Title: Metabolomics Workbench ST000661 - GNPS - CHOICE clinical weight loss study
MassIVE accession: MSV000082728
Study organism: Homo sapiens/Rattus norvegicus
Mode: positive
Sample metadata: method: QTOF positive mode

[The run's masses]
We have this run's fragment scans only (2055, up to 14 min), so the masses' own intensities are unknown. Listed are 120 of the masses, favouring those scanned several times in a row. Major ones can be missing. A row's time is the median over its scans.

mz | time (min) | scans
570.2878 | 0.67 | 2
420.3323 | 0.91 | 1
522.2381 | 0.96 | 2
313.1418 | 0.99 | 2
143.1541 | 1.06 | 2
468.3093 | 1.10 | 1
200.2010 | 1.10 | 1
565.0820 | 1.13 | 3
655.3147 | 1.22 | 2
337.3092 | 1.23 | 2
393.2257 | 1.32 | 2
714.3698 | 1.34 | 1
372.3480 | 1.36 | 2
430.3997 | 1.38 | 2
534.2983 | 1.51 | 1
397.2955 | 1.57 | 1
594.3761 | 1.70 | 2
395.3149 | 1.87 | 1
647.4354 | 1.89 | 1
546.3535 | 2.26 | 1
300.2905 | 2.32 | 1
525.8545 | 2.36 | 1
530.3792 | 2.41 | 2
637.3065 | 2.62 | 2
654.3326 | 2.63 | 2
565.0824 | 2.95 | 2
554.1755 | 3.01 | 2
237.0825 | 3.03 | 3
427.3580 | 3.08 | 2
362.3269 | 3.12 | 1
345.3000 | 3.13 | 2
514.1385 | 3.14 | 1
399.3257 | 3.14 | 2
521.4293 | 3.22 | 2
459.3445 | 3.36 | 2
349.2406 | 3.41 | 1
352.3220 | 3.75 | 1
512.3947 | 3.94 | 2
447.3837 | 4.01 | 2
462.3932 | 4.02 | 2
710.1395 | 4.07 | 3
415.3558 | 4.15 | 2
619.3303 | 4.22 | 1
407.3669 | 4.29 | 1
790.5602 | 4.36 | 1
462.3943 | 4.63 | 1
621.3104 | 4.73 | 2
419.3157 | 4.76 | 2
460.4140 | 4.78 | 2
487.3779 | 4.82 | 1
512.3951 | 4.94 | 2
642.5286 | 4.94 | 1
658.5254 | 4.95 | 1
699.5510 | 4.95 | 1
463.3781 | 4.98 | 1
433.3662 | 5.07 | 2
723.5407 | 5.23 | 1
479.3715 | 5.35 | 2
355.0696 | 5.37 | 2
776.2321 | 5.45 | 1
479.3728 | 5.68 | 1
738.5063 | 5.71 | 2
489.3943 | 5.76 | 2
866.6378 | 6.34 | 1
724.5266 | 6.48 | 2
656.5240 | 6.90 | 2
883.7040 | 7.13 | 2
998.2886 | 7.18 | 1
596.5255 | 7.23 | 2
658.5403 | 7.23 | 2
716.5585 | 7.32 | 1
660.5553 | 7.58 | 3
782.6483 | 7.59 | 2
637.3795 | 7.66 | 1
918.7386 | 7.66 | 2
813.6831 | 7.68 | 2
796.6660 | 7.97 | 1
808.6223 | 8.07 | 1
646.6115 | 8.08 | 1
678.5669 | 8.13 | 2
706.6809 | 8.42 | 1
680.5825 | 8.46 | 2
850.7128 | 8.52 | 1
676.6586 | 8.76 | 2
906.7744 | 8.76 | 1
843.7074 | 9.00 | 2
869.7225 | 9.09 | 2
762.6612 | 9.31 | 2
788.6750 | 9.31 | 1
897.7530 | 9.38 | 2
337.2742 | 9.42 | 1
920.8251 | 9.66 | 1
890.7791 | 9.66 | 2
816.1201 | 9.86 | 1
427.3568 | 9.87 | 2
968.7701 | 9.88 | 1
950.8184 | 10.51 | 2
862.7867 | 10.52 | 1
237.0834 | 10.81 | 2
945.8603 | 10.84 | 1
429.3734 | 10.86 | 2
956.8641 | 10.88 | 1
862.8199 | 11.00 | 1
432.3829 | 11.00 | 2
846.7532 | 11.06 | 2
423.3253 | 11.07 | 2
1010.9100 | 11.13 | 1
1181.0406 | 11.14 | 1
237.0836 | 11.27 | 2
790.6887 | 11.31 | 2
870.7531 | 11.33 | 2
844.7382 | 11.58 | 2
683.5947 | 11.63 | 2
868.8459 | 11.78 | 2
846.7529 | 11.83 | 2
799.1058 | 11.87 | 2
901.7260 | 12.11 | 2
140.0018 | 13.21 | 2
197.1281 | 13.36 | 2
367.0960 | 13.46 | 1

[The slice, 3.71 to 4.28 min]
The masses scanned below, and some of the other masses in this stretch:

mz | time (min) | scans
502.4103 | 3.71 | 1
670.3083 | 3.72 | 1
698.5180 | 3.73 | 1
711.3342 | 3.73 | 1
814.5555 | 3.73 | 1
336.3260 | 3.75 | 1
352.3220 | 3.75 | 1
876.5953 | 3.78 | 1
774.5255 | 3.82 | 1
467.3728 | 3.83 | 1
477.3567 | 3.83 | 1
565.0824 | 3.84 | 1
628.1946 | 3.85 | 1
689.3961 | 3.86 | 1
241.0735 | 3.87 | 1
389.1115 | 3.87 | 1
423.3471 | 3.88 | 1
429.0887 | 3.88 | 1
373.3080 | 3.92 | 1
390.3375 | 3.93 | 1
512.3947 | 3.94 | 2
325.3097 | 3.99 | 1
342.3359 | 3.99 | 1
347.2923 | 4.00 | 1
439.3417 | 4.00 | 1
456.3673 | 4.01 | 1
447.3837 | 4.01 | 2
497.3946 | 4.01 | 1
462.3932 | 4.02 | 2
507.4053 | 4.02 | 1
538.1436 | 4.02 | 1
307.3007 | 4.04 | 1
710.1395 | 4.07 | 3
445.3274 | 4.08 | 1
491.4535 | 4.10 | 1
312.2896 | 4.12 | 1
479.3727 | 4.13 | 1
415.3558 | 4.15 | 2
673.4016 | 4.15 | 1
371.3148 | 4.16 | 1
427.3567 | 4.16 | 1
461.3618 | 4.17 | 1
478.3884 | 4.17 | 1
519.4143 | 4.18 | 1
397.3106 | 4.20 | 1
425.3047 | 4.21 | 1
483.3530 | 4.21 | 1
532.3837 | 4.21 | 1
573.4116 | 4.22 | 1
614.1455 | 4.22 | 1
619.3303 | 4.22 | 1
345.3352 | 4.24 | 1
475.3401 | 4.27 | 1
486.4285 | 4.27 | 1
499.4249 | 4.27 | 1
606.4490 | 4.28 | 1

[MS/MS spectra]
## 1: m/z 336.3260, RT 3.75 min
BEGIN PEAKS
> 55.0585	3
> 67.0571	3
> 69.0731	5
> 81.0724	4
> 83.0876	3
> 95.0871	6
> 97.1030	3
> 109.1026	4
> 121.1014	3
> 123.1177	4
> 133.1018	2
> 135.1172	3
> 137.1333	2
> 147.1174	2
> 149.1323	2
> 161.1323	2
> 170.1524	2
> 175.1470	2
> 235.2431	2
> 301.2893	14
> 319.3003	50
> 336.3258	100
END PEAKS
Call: Composition C22H42NO+; not identified further. Confidence 0.99.
Peak formulas, by exact mass:
  121.1014 = C9H13+
  123.1177 = C9H15+
  133.1018 = C10H13+
  135.1172 = C10H15+
  149.1323 = C11H17+ (C11H25NO lost)
  301.2893 = C22H37+ (H2O + NH3 lost)
  319.3003 = C22H39O+ (NH3 lost)
  336.3258 = C22H42NO+ precursor

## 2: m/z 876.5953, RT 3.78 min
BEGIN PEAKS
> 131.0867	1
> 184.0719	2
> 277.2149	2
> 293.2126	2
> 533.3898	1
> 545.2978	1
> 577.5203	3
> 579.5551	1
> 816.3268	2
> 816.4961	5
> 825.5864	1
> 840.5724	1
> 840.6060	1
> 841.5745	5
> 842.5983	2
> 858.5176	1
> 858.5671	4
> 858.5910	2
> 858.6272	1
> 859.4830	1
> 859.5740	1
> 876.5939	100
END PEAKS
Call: Best ion formula, uncertain: C46H87NO12P+.

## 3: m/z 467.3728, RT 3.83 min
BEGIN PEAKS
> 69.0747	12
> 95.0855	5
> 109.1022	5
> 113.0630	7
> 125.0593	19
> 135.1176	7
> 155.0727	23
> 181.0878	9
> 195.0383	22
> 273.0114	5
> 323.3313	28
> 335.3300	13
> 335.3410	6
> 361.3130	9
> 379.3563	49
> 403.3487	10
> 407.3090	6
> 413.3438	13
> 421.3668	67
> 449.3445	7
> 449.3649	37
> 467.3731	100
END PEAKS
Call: Composition C28H51O5+; not identified further. Confidence 0.95.
Peak formulas, by exact mass:
  95.0855 = C7H11+
  109.1022 = C8H13+
  125.0593 = C7H9O2+
  135.1176 = C10H15+
  323.3313 = C22H43O+ (C6H8O4 lost)
  335.3300 = C23H43O+ (C5H8O4 lost)
  379.3563 = C25H47O2+ (C3H4O3 lost)
  413.3438 = C28H45O2+ (3 H2O lost)
  421.3668 = C27H49O3+ (CH2O2 lost)
  449.3649 = C28H49O4+ (H2O lost)
  467.3731 = C28H51O5+ precursor

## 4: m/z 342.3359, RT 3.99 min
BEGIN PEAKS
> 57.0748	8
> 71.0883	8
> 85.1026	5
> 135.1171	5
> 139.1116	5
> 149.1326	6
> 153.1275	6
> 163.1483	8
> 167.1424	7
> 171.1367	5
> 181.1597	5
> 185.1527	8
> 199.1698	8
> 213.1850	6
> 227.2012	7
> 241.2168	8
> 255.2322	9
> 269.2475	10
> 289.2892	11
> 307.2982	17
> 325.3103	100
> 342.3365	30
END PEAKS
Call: Composition C21H44NO2+; not identified further. Confidence 0.99.
Possible structures for C21H40O2 [M+NH4]+ (probability):
  10-[(1R,2S)-2-octylcyclopropyl]decanoic acid, CCCCCCCCC1CC1CCCCCCCCCC(=O)O (10%)
  none of these (90%)
Peak formulas, by exact mass:
  135.1171 = C10H15+
  139.1116 = C9H15O+
  149.1326 = C11H17+
  153.1275 = C10H17O+
  163.1483 = C12H19+
  181.1597 = C12H21O+
  199.1698 = C12H23O2+ (C9H21N lost)
  213.1850 = C13H25O2+ (C8H19N lost)
  227.2012 = C14H27O2+ (C7H17N lost)
  241.2168 = C15H29O2+ (C6H15N lost)
  255.2322 = C16H31O2+ (C5H13N lost)
  269.2475 = C17H33O2+ (C4H11N lost)
  289.2892 = C21H37+ (2 H2O + NH3 lost)
  325.3103 = C21H41O2+ (NH3 lost)
  342.3365 = C21H44NO2+ precursor

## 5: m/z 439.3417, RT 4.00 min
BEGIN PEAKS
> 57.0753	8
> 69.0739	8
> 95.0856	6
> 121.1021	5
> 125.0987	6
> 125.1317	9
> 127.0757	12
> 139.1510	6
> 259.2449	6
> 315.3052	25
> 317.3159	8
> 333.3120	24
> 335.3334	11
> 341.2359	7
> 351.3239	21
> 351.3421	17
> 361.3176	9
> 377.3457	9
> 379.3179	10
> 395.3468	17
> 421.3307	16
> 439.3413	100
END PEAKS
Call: Best ion formula, uncertain: C26H47O5+. This ion alone may not settle the call.

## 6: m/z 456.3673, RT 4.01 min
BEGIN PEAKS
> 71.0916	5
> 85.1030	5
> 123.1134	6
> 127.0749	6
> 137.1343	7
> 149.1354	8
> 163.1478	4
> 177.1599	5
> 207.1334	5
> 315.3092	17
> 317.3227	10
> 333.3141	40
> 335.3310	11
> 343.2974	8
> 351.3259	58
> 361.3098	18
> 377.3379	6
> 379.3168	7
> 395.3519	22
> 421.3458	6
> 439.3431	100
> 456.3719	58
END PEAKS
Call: Best ion formula, uncertain: C26H50NO5+. This ion alone may not settle the call. Confidence 0.73.
Peak formulas, by exact mass:
  127.0749 = C7H11O2+
  163.1478 = C12H19+
  317.3227 = C23H41+ (C3H9NO5 lost)
  335.3310 = C23H43O+ (C3H7NO4 lost)
  351.3259 = C23H43O2+ (C3H7NO3 lost)
  361.3098 = C24H41O2+
  395.3519 = C25H47O3+ (CH3NO2 lost)
  439.3431 = C26H47O5+ (NH3 lost)
  456.3719 = C26H50NO5+ precursor

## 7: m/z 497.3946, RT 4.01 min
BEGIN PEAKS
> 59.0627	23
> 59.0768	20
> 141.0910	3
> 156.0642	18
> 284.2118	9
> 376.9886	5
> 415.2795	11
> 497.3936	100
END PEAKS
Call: Best ion formula, uncertain: C28H53N2O5+. This scan alone may not settle the call.

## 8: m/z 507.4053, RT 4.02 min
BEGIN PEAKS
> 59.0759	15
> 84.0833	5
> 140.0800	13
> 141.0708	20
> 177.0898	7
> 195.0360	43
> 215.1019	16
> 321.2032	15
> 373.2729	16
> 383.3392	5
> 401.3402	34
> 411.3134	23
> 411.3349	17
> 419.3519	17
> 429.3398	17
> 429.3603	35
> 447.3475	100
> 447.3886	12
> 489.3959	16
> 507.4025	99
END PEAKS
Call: Best ion formula, uncertain: C31H55O5+. This scan alone may not settle the call. Confidence 0.77.
Possible structures for C31H54O5 [M+H]+ (probability):
  methyl foveolate A, COC(=O)CCC1(C)C(C(C)(C)O)CCC2(C)C1CCC1C(C3(C)CCC(C(C)(C)O)O3)CCC12C (10%)
  none of these (90%)
Peak formulas, by exact mass:
  141.0708 = C11H9+
  401.3402 = C27H45O2+ (C4H10O3 lost)
  411.3134 = C24H43O5+ (C7H12 lost)
  419.3519 = C27H47O3+ (C4H8O2 lost)
  429.3603 = C25H49O5+ (C6H6 lost)
  447.3475 = C28H47O4+ (C3H8O lost)
  489.3959 = C31H53O4+ (H2O lost)
  507.4025 = C31H55O5+ precursor

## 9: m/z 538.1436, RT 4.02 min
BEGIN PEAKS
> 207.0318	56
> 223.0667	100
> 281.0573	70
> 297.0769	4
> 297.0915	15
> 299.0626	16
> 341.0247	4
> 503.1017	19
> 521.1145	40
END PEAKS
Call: Likely siloxane background ion. Confidence 0.95.

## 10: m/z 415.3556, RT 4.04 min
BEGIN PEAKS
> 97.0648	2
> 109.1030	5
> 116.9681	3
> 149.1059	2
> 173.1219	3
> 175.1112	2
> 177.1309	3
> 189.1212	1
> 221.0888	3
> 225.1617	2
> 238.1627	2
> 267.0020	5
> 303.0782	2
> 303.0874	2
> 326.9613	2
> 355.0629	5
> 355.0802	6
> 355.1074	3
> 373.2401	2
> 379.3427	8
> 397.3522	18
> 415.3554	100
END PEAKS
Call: Best ion formula, uncertain: C28H47O2+. This scan alone may not settle the call.

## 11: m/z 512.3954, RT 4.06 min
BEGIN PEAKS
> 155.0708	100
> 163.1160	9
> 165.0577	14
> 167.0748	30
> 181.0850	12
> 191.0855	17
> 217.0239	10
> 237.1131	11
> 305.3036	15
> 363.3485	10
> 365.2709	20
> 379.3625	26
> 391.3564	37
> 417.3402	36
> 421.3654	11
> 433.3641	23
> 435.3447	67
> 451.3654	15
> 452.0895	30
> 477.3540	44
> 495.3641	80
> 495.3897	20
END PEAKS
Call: Best ion formula, uncertain: C29H54NO6+. This scan alone may not settle the call.

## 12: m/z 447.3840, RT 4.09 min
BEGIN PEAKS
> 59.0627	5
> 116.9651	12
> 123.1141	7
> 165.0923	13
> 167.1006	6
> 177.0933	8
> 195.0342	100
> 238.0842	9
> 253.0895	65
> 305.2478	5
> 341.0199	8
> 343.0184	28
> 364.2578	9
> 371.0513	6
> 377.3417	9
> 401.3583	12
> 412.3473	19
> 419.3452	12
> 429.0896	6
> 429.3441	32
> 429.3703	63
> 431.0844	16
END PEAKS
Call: Best ion formula, uncertain: C29H51O3+.

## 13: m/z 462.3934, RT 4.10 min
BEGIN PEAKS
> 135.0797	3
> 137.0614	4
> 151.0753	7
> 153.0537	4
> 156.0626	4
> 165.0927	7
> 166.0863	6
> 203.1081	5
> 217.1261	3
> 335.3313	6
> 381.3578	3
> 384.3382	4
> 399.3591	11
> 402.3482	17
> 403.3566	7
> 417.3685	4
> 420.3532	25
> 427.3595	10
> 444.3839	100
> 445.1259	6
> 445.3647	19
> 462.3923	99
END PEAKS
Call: Composition C29H52NO3+; not identified further. Confidence 0.94.
Peak formulas, by exact mass:
  151.0753 = C9H11O2+
  166.0863 = C9H12NO2+
  203.1081 = C13H15O2+
  335.3313 = C23H43O+ (C6H9NO2 lost)
  402.3482 = C27H46O2+•
  403.3566 = C27H47O2+ (C2H5NO lost)
  427.3595 = C29H47O2+ (H2O + NH3 lost)
  444.3839 = C29H50NO2+ (H2O lost)
  462.3923 = C29H52NO3+ precursor

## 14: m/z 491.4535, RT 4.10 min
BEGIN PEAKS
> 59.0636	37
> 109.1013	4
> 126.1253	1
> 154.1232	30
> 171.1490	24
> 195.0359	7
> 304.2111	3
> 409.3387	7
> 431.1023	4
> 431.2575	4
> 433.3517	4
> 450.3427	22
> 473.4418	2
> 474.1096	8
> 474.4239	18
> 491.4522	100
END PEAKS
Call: Low-mass fragments fit 154.1232 C9H16NO+, 109.1013 C8H13+.

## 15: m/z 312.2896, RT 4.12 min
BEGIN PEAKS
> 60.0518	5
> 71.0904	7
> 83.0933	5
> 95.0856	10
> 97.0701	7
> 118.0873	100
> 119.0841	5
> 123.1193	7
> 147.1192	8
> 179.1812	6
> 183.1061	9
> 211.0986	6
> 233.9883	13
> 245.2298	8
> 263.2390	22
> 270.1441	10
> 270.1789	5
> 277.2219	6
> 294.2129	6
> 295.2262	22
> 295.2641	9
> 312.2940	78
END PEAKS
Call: Low-mass fragments fit 118.0873 C5H12NO2+, 95.0856 C7H11+. Candidate ion formulas, none certain: C19H38NO2+, score 0.23.

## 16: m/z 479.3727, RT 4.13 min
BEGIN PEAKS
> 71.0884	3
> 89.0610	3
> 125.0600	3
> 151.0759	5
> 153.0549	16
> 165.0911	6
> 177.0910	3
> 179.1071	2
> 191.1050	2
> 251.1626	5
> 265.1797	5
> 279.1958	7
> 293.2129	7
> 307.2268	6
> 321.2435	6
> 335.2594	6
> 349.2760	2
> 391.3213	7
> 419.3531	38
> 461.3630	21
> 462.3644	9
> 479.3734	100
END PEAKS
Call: C29H51O5+; most likely C29H50O5 as [M+H]+. No structure assigned. Confidence 0.84.
Peak formulas, by exact mass:
  125.0600 = C7H9O2+
  151.0759 = C9H11O2+
  153.0549 = C8H9O3+
  165.0911 = C10H13O2+
  177.0910 = C11H13O2+
  179.1071 = C11H15O2+
  265.1797 = C16H25O3+
  279.1958 = C17H27O3+
  293.2129 = C18H29O3+ (C11H22O2 lost)
  307.2268 = C19H31O3+ (C10H20O2 lost)
  321.2435 = C20H33O3+ (C9H18O2 lost)
  335.2594 = C21H35O3+ (C8H16O2 lost)
  349.2760 = C22H37O3+ (C7H14O2 lost)
  391.3213 = C25H43O3+ (C4H8O2 lost)
  419.3531 = C27H47O3+ (C2H4O2 lost)
  461.3630 = C29H49O4+ (H2O lost)
  479.3734 = C29H51O5+ precursor

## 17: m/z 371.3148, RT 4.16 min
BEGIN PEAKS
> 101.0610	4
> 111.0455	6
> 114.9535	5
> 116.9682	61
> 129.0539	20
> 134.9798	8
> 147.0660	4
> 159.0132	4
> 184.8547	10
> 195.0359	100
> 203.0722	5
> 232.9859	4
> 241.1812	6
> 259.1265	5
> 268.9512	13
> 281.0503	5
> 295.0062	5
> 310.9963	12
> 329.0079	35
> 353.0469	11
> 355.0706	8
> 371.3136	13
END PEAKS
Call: Composition C22H43O4+; not identified further. This scan alone may not settle the call. Much of the strong signal is not assigned to this ion.

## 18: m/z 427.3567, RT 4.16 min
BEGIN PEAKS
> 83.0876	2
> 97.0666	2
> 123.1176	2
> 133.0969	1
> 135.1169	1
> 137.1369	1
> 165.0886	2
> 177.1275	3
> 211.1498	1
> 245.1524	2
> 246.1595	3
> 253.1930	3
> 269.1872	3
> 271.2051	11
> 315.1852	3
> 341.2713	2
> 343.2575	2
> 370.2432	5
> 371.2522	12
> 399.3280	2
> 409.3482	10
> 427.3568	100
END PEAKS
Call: Best ion formula, uncertain: C29H47O2+. This ion alone may not settle the call.

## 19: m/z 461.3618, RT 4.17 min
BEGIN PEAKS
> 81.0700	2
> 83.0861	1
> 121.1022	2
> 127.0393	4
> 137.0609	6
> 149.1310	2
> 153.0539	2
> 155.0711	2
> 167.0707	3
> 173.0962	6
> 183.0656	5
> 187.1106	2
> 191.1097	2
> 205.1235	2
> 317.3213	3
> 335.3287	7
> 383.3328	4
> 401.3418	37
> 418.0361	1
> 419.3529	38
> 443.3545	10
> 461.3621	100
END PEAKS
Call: Composition C29H49O4+; not identified further. Confidence 0.97.
Peak formulas, by exact mass:
  81.0700 = C6H9+
  121.1022 = C9H13+
  127.0393 = C6H7O3+
  137.0609 = C8H9O2+
  155.0711 = C8H11O3+
  167.0707 = C9H11O3+
  173.0962 = C12H13O+
  183.0656 = C9H11O4+
  205.1235 = C13H17O2+
  317.3213 = C23H41+ (C6H8O4 lost)
  383.3328 = C27H43O+ (C2H6O3 lost)
  401.3418 = C27H45O2+ (C2H4O2 lost)
  419.3529 = C27H47O3+ (C2H2O lost)
  443.3545 = C29H47O3+ (H2O lost)
  461.3621 = C29H49O4+ precursor

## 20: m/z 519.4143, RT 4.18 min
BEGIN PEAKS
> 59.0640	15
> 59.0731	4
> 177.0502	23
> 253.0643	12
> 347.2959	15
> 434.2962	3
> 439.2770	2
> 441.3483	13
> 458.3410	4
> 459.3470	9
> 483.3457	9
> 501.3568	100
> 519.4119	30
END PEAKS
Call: Composition C31H55N2O4+; not identified further. This ion alone may not settle the call.

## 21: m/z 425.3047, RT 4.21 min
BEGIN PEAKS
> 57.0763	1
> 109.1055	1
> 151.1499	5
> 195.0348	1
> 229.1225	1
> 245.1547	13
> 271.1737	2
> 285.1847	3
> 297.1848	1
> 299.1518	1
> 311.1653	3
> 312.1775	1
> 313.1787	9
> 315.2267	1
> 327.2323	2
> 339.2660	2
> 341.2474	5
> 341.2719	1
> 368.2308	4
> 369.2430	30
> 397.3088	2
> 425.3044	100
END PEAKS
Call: Best ion formula, uncertain: C28H41O3+. Confidence 0.87.
Peak formulas, by exact mass:
  229.1225 = C15H17O2+ (C13H24O lost)
  245.1547 = C16H21O2+ (C12H20O lost)
  285.1847 = C19H25O2+ (C9H16O lost)
  297.1848 = C20H25O2+ (C8H16O lost)
  311.1653 = C20H23O3+ (C8H18 lost)
  327.2323 = C22H31O2+ (C6H10O lost)
  341.2474 = C23H33O2+ (C5H8O lost)
  369.2430 = C24H33O3+ (C4H8 lost)
  397.3088 = C27H41O2+ (CO lost)
  425.3044 = C28H41O3+ precursor

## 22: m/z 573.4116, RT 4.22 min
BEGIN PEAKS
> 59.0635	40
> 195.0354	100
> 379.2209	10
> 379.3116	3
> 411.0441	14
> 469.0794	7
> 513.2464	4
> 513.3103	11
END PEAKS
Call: Best ion formula, uncertain: C33H58NaO6+. This ion alone may not settle the call.

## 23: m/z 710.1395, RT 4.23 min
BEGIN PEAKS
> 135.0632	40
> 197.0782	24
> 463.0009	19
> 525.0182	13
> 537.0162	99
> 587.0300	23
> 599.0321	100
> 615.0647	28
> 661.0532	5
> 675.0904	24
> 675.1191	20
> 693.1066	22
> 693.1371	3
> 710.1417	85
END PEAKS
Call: Formula only (level 4): C26H22F3N9O12, [M+H]+.
Peak formulas, by exact mass:
  615.0647 = C23H13F2N8O11+
  710.1417 = C26H23F3N9O12+ precursor

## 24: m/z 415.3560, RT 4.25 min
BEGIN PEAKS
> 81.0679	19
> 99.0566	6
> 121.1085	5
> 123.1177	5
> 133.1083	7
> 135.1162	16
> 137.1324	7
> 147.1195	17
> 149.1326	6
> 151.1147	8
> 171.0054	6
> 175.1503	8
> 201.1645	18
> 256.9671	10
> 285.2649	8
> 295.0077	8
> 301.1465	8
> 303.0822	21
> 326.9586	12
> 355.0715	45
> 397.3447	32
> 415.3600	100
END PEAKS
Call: Best ion formula, uncertain: C28H47O2+.

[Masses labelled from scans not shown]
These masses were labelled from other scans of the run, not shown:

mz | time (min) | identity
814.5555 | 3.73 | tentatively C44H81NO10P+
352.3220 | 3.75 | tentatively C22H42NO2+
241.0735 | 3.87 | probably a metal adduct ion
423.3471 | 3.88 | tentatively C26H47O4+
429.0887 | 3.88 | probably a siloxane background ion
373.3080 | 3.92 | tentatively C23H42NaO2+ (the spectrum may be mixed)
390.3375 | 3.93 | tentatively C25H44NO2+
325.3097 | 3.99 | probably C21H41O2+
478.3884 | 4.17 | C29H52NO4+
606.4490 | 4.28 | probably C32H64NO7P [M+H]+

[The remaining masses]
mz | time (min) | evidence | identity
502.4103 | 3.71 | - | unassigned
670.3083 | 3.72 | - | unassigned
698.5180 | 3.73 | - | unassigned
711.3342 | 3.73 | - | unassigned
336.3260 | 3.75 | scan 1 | C22H42NO+
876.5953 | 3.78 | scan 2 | tentatively C46H87NO12P+
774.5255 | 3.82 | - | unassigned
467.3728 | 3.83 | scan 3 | C28H51O5+
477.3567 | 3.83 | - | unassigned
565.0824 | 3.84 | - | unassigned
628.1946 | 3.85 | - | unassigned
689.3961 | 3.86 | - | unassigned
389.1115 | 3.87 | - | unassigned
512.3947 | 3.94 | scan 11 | tentatively C29H54NO6+
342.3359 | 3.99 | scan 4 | C21H44NO2+
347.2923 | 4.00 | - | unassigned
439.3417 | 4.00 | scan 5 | tentatively C26H47O5+
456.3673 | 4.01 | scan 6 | tentatively C26H50NO5+
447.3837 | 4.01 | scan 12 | tentatively C29H51O3+
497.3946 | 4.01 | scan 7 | tentatively C28H53N2O5+
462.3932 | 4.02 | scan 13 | C29H52NO3+
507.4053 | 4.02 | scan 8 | tentatively C31H55O5+
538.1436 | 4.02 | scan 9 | probably a siloxane background ion
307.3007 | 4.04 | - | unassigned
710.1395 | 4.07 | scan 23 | probably C26H22F3N9O12 [M+H]+
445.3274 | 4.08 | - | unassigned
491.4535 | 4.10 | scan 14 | unassigned
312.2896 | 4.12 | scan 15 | unassigned
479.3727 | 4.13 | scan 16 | probably C29H50O5 [M+H]+
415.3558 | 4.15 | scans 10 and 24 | tentatively C28H47O2+
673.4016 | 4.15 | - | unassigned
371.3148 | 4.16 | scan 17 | probably C22H43O4+ (the spectrum may be mixed)
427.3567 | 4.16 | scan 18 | tentatively C29H47O2+
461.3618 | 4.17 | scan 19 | C29H49O4+
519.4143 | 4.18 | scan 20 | probably C31H55N2O4+
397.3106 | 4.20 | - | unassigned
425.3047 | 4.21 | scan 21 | tentatively C28H41O3+
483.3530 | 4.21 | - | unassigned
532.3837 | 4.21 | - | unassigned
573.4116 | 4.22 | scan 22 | tentatively C33H58NaO6+
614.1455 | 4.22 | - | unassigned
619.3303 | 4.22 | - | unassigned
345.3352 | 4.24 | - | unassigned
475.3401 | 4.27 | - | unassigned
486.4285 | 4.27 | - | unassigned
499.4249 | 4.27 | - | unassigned